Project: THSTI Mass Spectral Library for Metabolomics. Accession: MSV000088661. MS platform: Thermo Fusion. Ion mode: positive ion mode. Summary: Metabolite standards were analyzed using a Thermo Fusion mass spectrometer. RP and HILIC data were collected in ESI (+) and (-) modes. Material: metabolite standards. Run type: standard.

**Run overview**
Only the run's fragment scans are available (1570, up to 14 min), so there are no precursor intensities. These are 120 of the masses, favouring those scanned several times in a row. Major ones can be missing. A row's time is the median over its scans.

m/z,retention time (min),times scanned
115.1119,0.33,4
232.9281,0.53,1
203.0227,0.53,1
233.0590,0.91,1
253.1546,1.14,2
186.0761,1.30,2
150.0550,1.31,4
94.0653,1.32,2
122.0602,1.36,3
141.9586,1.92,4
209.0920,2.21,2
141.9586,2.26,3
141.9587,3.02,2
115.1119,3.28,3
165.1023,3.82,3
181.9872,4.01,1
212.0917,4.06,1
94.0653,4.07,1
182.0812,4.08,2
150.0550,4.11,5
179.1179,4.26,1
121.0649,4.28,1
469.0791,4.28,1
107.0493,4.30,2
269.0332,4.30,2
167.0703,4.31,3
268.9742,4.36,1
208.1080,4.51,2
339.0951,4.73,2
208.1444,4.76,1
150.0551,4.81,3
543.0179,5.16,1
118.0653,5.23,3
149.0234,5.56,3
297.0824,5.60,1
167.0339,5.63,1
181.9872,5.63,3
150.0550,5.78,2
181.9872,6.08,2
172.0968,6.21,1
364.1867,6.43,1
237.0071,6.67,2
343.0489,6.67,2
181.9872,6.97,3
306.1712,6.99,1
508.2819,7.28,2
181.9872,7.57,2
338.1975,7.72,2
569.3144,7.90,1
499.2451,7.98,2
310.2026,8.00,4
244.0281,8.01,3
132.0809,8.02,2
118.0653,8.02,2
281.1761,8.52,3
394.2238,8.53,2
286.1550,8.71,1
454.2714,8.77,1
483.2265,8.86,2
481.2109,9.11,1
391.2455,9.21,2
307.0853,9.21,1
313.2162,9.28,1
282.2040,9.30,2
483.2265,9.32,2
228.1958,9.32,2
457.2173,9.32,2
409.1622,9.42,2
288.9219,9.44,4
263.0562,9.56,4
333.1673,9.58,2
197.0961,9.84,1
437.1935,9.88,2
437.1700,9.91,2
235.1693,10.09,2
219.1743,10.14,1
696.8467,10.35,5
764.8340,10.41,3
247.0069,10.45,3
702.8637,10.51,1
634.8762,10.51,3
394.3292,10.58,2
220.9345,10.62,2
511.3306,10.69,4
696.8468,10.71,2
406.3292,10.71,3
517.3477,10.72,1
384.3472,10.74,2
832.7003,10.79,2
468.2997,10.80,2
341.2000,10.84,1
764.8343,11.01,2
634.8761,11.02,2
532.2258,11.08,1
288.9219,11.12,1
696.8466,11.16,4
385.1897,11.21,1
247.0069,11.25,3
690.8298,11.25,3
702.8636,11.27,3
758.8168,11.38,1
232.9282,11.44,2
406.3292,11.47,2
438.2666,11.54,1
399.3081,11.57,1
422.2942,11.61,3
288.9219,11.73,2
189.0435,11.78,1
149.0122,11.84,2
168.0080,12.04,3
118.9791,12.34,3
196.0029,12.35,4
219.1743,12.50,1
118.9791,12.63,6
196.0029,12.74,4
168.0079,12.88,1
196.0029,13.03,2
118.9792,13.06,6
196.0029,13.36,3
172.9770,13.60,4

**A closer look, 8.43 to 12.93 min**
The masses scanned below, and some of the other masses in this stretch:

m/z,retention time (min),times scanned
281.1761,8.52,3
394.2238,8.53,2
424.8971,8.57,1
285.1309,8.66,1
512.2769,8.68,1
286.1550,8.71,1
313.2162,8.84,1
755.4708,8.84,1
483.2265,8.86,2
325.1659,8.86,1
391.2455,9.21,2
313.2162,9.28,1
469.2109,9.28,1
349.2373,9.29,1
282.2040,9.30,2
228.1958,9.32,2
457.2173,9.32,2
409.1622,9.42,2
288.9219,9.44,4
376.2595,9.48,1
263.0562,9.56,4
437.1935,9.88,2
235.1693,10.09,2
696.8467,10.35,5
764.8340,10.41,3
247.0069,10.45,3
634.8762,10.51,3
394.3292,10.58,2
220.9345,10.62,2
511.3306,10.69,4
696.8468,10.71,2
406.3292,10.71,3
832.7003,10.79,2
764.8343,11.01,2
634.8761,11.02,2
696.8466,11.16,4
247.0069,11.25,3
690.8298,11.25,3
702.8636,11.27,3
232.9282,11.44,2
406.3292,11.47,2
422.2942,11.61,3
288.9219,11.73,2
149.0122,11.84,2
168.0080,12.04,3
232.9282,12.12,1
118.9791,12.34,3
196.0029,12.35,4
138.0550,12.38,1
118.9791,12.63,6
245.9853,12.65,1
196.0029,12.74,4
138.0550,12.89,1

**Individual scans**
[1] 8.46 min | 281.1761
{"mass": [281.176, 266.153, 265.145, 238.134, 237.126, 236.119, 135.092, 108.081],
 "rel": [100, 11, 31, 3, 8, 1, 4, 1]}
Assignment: Likely formula C17H20N4 ([M+H]+, ion C17H21N4+). (p = 0.91).
Peak formulas, by exact mass:
- m/z 135.092 C8H11N2+
- m/z 236.119 C15H14N3+ (C2H7N lost)
- m/z 237.126 C15H15N3+•
- m/z 238.134 C15H16N3+ (C2H5N lost)
- m/z 265.145 C16H17N4+ (CH4 lost)
- m/z 266.153 C16H18N4+•
- m/z 281.176 C17H21N4+ (precursor)
Ranked candidates for C17H20N4 [M+H]+:
- CN(C)c1ccc(-c2nc3ccc(N(C)C)cc3[nH]2)cc1 (in silico) 15%
- CN(C)c1ccc2c(c1)N=Nc1cc(N(C)C)ccc1C2 3%
- other 82%

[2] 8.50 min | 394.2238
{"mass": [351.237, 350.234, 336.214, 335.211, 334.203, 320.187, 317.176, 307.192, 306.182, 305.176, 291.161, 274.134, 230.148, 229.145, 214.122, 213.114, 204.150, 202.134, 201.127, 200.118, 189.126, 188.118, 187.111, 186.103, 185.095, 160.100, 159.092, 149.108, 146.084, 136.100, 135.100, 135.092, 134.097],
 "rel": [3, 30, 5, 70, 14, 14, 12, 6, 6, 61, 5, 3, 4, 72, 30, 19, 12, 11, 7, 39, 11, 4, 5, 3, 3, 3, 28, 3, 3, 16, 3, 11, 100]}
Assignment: Likely formula C22H27N5O2 ([M+H]+, ion C22H28N5O2+). (p = 0.77).
Peak formulas, by exact mass:
- m/z 134.097 C9H12N+
- m/z 135.092 C8H11N2+
- m/z 159.092 C10H11N2+
- m/z 188.118 C11H14N3+
- m/z 189.126 C11H15N3+•
- m/z 200.118 C12H14N3+
- m/z 202.134 C12H16N3+
- m/z 204.150 C12H18N3+
- m/z 213.114 C12H13N4+
- m/z 214.122 C12H14N4+•
- m/z 229.145 C13H17N4+
- m/z 291.161 C18H19N4+
- m/z 305.176 C19H21N4+ (C3H7NO2 lost)
- m/z 307.192 C19H23N4+ (C3H5NO2 lost)
- m/z 317.176 C20H21N4+ (C2H7NO2 lost)
- m/z 320.187 C19H22N5+ (C3H6O2 lost)
- m/z 334.203 C20H24N5+ (C2H4O2 lost)
- m/z 335.211 C20H25N5+•
- m/z 350.234 C21H28N5+ (CO2 lost)

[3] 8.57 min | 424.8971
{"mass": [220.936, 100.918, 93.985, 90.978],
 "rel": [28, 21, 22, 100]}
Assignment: Likely inorganic or metal-containing ion. (p = 0.65)

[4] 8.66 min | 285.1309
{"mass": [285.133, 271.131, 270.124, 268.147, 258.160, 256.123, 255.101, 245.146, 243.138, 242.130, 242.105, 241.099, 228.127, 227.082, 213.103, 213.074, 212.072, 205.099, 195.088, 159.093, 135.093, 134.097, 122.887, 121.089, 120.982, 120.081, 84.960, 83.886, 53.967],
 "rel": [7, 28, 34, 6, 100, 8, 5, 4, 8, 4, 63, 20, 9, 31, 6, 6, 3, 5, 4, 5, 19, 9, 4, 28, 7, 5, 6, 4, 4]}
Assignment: Ion formula probably C12H22NaO6+. A better scan would help confirm this. Much of the strong signal is not assigned to this ion.

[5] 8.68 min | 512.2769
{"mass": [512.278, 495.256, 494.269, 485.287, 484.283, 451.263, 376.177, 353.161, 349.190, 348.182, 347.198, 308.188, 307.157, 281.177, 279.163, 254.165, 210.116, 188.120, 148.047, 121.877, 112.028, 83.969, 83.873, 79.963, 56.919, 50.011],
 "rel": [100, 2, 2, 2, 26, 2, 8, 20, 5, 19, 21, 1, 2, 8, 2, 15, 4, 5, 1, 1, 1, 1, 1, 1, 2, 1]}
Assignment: Ion formula probably C29H34N7O2+. (p = 0.60).
Peak formulas, by exact mass:
- m/z 188.120 C13H16O+•
- m/z 210.116 C14H14N2+•
- m/z 254.165 C16H20N3+
- m/z 281.177 C17H21N4+
- m/z 308.188 C18H22N5+
- m/z 347.198 C20H23N6+
- m/z 348.182 C20H22N5O+
- m/z 349.190 C20H23N5O+•
- m/z 353.161 C17H19N7O2+•
- m/z 376.177 C21H22N5O2+
- m/z 484.283 C28H34N7O+ (CO lost)
- m/z 494.269 C29H32N7O+ (H2O lost)
- m/z 512.278 C29H34N7O2+ (precursor)

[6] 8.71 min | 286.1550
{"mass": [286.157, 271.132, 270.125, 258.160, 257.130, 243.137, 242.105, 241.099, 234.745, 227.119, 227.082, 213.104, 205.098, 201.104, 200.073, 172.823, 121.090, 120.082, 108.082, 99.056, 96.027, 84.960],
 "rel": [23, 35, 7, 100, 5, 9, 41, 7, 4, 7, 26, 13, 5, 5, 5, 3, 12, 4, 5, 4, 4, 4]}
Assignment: Ion formula probably C16H20N3O2+. (p = 0.60).
Peak formulas, by exact mass:
- m/z 108.082 C7H10N+
- m/z 121.090 C8H11N+•
- m/z 205.098 C11H13N2O2+ (C5H7N lost)
- m/z 213.104 C13H13N2O+ (C3H7NO lost)
- m/z 227.082 C13H11N2O2+ (C3H9N lost)
- m/z 227.119 C14H15N2O+ (C2H5NO lost)
- m/z 241.099 C14H13N2O2+ (C2H7N lost)
- m/z 242.105 C14H14N2O2+•
- m/z 257.130 C15H17N2O2+ (CH3N lost)
- m/z 258.160 C15H20N3O+ (CO lost)
- m/z 270.125 C15H16N3O2+ (CH4 lost)
- m/z 271.132 C15H17N3O2+•
- m/z 286.157 C16H20N3O2+ (precursor)

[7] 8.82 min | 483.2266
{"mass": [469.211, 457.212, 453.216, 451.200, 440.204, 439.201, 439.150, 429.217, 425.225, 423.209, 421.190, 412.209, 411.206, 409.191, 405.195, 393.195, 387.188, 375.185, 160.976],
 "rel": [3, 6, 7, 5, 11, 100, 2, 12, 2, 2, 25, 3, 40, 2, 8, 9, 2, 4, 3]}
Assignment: Candidate ion formulas, none certain: C21H39O10S+, score 0.09.

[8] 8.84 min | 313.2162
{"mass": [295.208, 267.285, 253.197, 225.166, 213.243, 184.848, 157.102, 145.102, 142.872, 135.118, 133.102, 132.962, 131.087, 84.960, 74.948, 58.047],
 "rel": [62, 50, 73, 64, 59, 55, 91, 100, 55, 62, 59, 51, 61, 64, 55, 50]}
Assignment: Composition C21H29O2+; not identified further.

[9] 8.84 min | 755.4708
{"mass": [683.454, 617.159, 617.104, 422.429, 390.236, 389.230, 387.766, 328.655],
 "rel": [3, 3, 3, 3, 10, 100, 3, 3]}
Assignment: Ion formula probably C42H68NaO10+. (p = 0.52).
Peak formulas, by exact mass:
- m/z 389.230 C21H34NaO5+

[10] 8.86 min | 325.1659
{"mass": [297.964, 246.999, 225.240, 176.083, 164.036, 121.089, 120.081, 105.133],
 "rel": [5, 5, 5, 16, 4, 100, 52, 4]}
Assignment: Likely formula C18H20N4O2 ([M+H]+, ion C18H21N4O2+). (p = 0.82).
Peak formulas, by exact mass:
- m/z 120.081 C8H10N+
- m/z 121.089 C8H11N+•
- m/z 176.083 C9H10N3O+

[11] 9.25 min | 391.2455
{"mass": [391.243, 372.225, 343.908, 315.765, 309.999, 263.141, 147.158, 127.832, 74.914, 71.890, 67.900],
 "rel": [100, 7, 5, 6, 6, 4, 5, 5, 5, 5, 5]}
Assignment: Ion formula probably C21H36NaO5+.

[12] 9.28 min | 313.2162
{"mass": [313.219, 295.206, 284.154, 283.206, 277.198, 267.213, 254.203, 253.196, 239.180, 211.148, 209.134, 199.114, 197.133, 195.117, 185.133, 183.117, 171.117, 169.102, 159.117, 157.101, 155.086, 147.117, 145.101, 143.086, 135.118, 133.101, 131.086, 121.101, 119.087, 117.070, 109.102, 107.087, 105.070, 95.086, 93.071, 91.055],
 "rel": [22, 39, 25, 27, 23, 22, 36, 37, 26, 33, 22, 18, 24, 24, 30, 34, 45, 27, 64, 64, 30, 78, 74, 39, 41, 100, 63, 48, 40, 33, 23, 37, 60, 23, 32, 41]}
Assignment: Composition C21H29O2+; not identified further. (p = 1.00).
Peak formulas, by exact mass:
- m/z 91.055 C7H7+
- m/z 93.071 C7H9+
- m/z 95.086 C7H11+
- m/z 105.070 C8H9+
- m/z 107.087 C8H11+
- m/z 109.102 C8H13+
- m/z 117.070 C9H9+
- m/z 119.087 C9H11+
- m/z 121.101 C9H13+
- m/z 131.086 C10H11+
- m/z 133.101 C10H13+
- m/z 135.118 C10H15+
- m/z 143.086 C11H11+
- m/z 145.101 C11H13+
- m/z 147.117 C11H15+
- m/z 155.086 C12H11+
- m/z 157.101 C12H13+
- m/z 159.117 C12H15+
- m/z 169.102 C13H13+
- m/z 171.117 C13H15+
- m/z 183.117 C14H15+
- m/z 185.133 C14H17+
- m/z 195.117 C15H15+
- m/z 197.133 C15H17+
- m/z 211.148 C16H19+
- m/z 239.180 C18H23+ (C3H6O2 lost)
- m/z 253.196 C19H25+ (C2H4O2 lost)
- m/z 254.203 C19H26+•
- m/z 283.206 C20H27O+ (CH2O lost)
- m/z 295.206 C21H27O+ (H2O lost)
- m/z 313.219 C21H29O2+ (precursor)
Ranked candidates:
- 17alpha,21-Dihydroxypregnenolone, CC12CCC(O)CC1=CCC1C2CCC2(C)C1CCC2(O)C(=O)CO as [M+H-2H2O]+ 37%
- CC12CC=CCC1CCC1C2C(O)CC2(C)C1CCC2(O)C(=O)CO as [M+H-2H2O]+ 11%
- dydrogesterone, CC(=O)C1CCC2C3C=CC4=CC(=O)CCC4(C)C3CCC12C as [M+H]+ 6%
- other 46%

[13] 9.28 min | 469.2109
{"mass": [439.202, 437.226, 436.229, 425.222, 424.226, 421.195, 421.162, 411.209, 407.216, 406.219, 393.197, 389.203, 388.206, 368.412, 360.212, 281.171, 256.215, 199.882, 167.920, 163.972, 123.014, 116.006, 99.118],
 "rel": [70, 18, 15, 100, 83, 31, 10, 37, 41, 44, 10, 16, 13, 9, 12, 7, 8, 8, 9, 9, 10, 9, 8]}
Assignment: Losses from the precursor: CH2O to 439.202, CO2 to 425.222.

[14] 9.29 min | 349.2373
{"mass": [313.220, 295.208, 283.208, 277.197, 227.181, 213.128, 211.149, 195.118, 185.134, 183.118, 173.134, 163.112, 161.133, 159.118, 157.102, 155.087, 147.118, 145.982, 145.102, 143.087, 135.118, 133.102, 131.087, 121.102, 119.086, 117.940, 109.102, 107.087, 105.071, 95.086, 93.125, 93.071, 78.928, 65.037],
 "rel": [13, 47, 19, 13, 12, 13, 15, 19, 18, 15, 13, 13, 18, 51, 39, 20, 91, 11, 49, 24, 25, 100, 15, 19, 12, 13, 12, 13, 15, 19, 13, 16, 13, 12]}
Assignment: [M+H]+ of C21H32O4; probably Alfadolone, CC12CC(=O)C3C(CCC4CC(O)CCC43C)C1CCC2C(=O)CO or a near isomer. (p = 0.80).
Peak formulas, by exact mass:
- m/z 93.071 C7H9+
- m/z 95.086 C7H11+
- m/z 105.071 C8H9+
- m/z 107.087 C8H11+
- m/z 109.102 C8H13+
- m/z 119.086 C9H11+
- m/z 121.102 C9H13+
- m/z 131.087 C10H11+
- m/z 133.102 C10H13+
- m/z 135.118 C10H15+
- m/z 143.087 C11H11+
- m/z 145.102 C11H13+
- m/z 147.118 C11H15+
- m/z 155.087 C12H11+
- m/z 157.102 C12H13+
- m/z 159.118 C12H15+
- m/z 161.133 C12H17+
- m/z 163.112 C11H15O+
- m/z 173.134 C13H17+
- m/z 183.118 C14H15+
- m/z 185.134 C14H17+
Ranked candidates for C21H32O4 [M+H]+:
- Alfadolone, CC12CC(=O)C3C(CCC4CC(O)CCC43C)C1CCC2C(=O)CO 44%
- 17alpha,21-Dihydroxypregnenolone, CC12CCC(O)CC1=CCC1C2CCC2(C)C1CCC2(O)C(=O)CO 22%
- CC12CCC(O)CC1=CCC1C2CCC23COC(O)(CO)C2CCC13 8%
- CC12CC=CCC1CCC1C2C(O)CC2(C)C1CCC2(O)C(=O)CO 8%
- 16alpha,17alpha-dihydroxypregnenolone, CC(=O)C1(O)C(O)CC2C3CC=C4CC(O)CCC4(C)C3CCC21C 5%
- other 13%

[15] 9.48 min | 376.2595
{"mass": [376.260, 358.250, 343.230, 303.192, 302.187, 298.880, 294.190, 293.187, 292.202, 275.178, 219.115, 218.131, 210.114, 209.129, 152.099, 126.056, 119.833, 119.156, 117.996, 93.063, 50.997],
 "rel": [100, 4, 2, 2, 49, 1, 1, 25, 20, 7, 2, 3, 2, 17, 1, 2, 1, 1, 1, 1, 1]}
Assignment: Composition C21H34N3O3+; not identified further. (p = 0.93).
Peak formulas, by exact mass:
- m/z 126.056 C6H8NO2+
- m/z 209.129 C11H17N2O2+
- m/z 210.114 C11H16NO3+
- m/z 292.202 C16H26N3O2+ (C5H8O lost)
- m/z 293.187 C16H25N2O3+ (C5H9N lost)
- m/z 302.187 C17H24N3O2+ (C4H10O lost)
- m/z 358.250 C21H32N3O2+ (H2O lost)
- m/z 376.260 C21H34N3O3+ (precursor)

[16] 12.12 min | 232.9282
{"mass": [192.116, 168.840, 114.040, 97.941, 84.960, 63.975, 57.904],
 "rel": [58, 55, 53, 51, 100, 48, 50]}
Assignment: Likely inorganic or metal-containing ion. (p = 0.65)

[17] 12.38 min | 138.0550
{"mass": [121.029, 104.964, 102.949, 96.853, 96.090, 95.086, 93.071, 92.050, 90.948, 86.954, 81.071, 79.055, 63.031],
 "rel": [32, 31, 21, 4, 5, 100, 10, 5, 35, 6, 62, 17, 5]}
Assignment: Composition C7H8NO2+; not identified further. Much of the strong signal is not assigned to this ion.

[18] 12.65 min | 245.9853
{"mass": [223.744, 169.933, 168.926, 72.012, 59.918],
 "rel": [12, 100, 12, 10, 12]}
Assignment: Likely inorganic or metal-containing ion. (p = 0.65)

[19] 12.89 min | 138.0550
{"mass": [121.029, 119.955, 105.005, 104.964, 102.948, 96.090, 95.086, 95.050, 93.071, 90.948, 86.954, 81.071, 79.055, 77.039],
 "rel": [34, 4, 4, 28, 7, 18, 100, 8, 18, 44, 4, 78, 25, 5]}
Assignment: Composition C7H8NO2+; not identified further. Much of the strong signal is not assigned to this ion.

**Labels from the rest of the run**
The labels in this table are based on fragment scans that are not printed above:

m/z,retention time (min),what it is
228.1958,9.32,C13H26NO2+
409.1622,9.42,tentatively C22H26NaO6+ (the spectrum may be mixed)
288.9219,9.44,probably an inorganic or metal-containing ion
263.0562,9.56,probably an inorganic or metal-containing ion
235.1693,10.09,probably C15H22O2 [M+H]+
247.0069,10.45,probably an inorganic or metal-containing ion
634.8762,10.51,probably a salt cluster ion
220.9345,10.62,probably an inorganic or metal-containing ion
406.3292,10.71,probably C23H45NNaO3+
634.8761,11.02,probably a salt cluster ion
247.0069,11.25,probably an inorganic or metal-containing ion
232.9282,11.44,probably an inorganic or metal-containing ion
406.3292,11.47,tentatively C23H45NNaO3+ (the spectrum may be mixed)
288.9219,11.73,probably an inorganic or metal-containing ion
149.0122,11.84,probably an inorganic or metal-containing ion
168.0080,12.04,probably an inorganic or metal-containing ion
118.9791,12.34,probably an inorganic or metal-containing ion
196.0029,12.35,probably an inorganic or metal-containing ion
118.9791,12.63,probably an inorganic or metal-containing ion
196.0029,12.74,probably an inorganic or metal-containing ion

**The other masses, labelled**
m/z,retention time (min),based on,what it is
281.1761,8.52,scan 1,probably C17H20N4 [M+H]+
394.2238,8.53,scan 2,probably C22H27N5O2 [M+H]+
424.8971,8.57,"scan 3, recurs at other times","probably an inorganic or metal-containing ion (perhaps background, or a peak's tail)"
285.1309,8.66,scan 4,tentatively C12H22NaO6+ (the spectrum may be mixed)
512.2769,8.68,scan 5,tentatively C29H34N7O2+
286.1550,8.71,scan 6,tentatively C16H20N3O2+
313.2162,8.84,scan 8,probably C21H29O2+
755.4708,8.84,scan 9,tentatively C42H68NaO10+
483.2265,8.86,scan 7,no label
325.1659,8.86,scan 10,probably C18H20N4O2 [M+H]+
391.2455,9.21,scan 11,tentatively C21H36NaO5+
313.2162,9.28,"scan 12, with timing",probably [M+H-2H2O]+ of the molecule that gives 349.2373 (likely Alfadolone or an isomer)
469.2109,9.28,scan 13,no label
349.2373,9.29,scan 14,"likely Alfadolone or an isomer, C21H32O4 [M+H]+"
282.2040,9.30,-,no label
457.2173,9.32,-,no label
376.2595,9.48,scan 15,C21H34N3O3+
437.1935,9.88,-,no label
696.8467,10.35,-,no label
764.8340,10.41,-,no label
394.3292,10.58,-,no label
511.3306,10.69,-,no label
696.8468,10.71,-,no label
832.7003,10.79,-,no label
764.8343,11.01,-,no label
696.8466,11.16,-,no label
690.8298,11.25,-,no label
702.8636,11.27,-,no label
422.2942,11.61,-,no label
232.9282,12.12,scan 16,probably an inorganic or metal-containing ion
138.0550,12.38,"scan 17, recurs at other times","probably C7H8NO2+ (the spectrum may be mixed) (perhaps background, or a peak's tail)"
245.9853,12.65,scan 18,probably an inorganic or metal-containing ion
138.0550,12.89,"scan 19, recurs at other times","probably C7H8NO2+ (the spectrum may be mixed) (perhaps background, or a peak's tail)"

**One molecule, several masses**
- At 9.29 min, 2 masses probably come from one molecule, likely Alfadolone or an isomer (C21H32O4): 349.2373 [M+H]+ and 313.2162 [M+H-2H2O]+.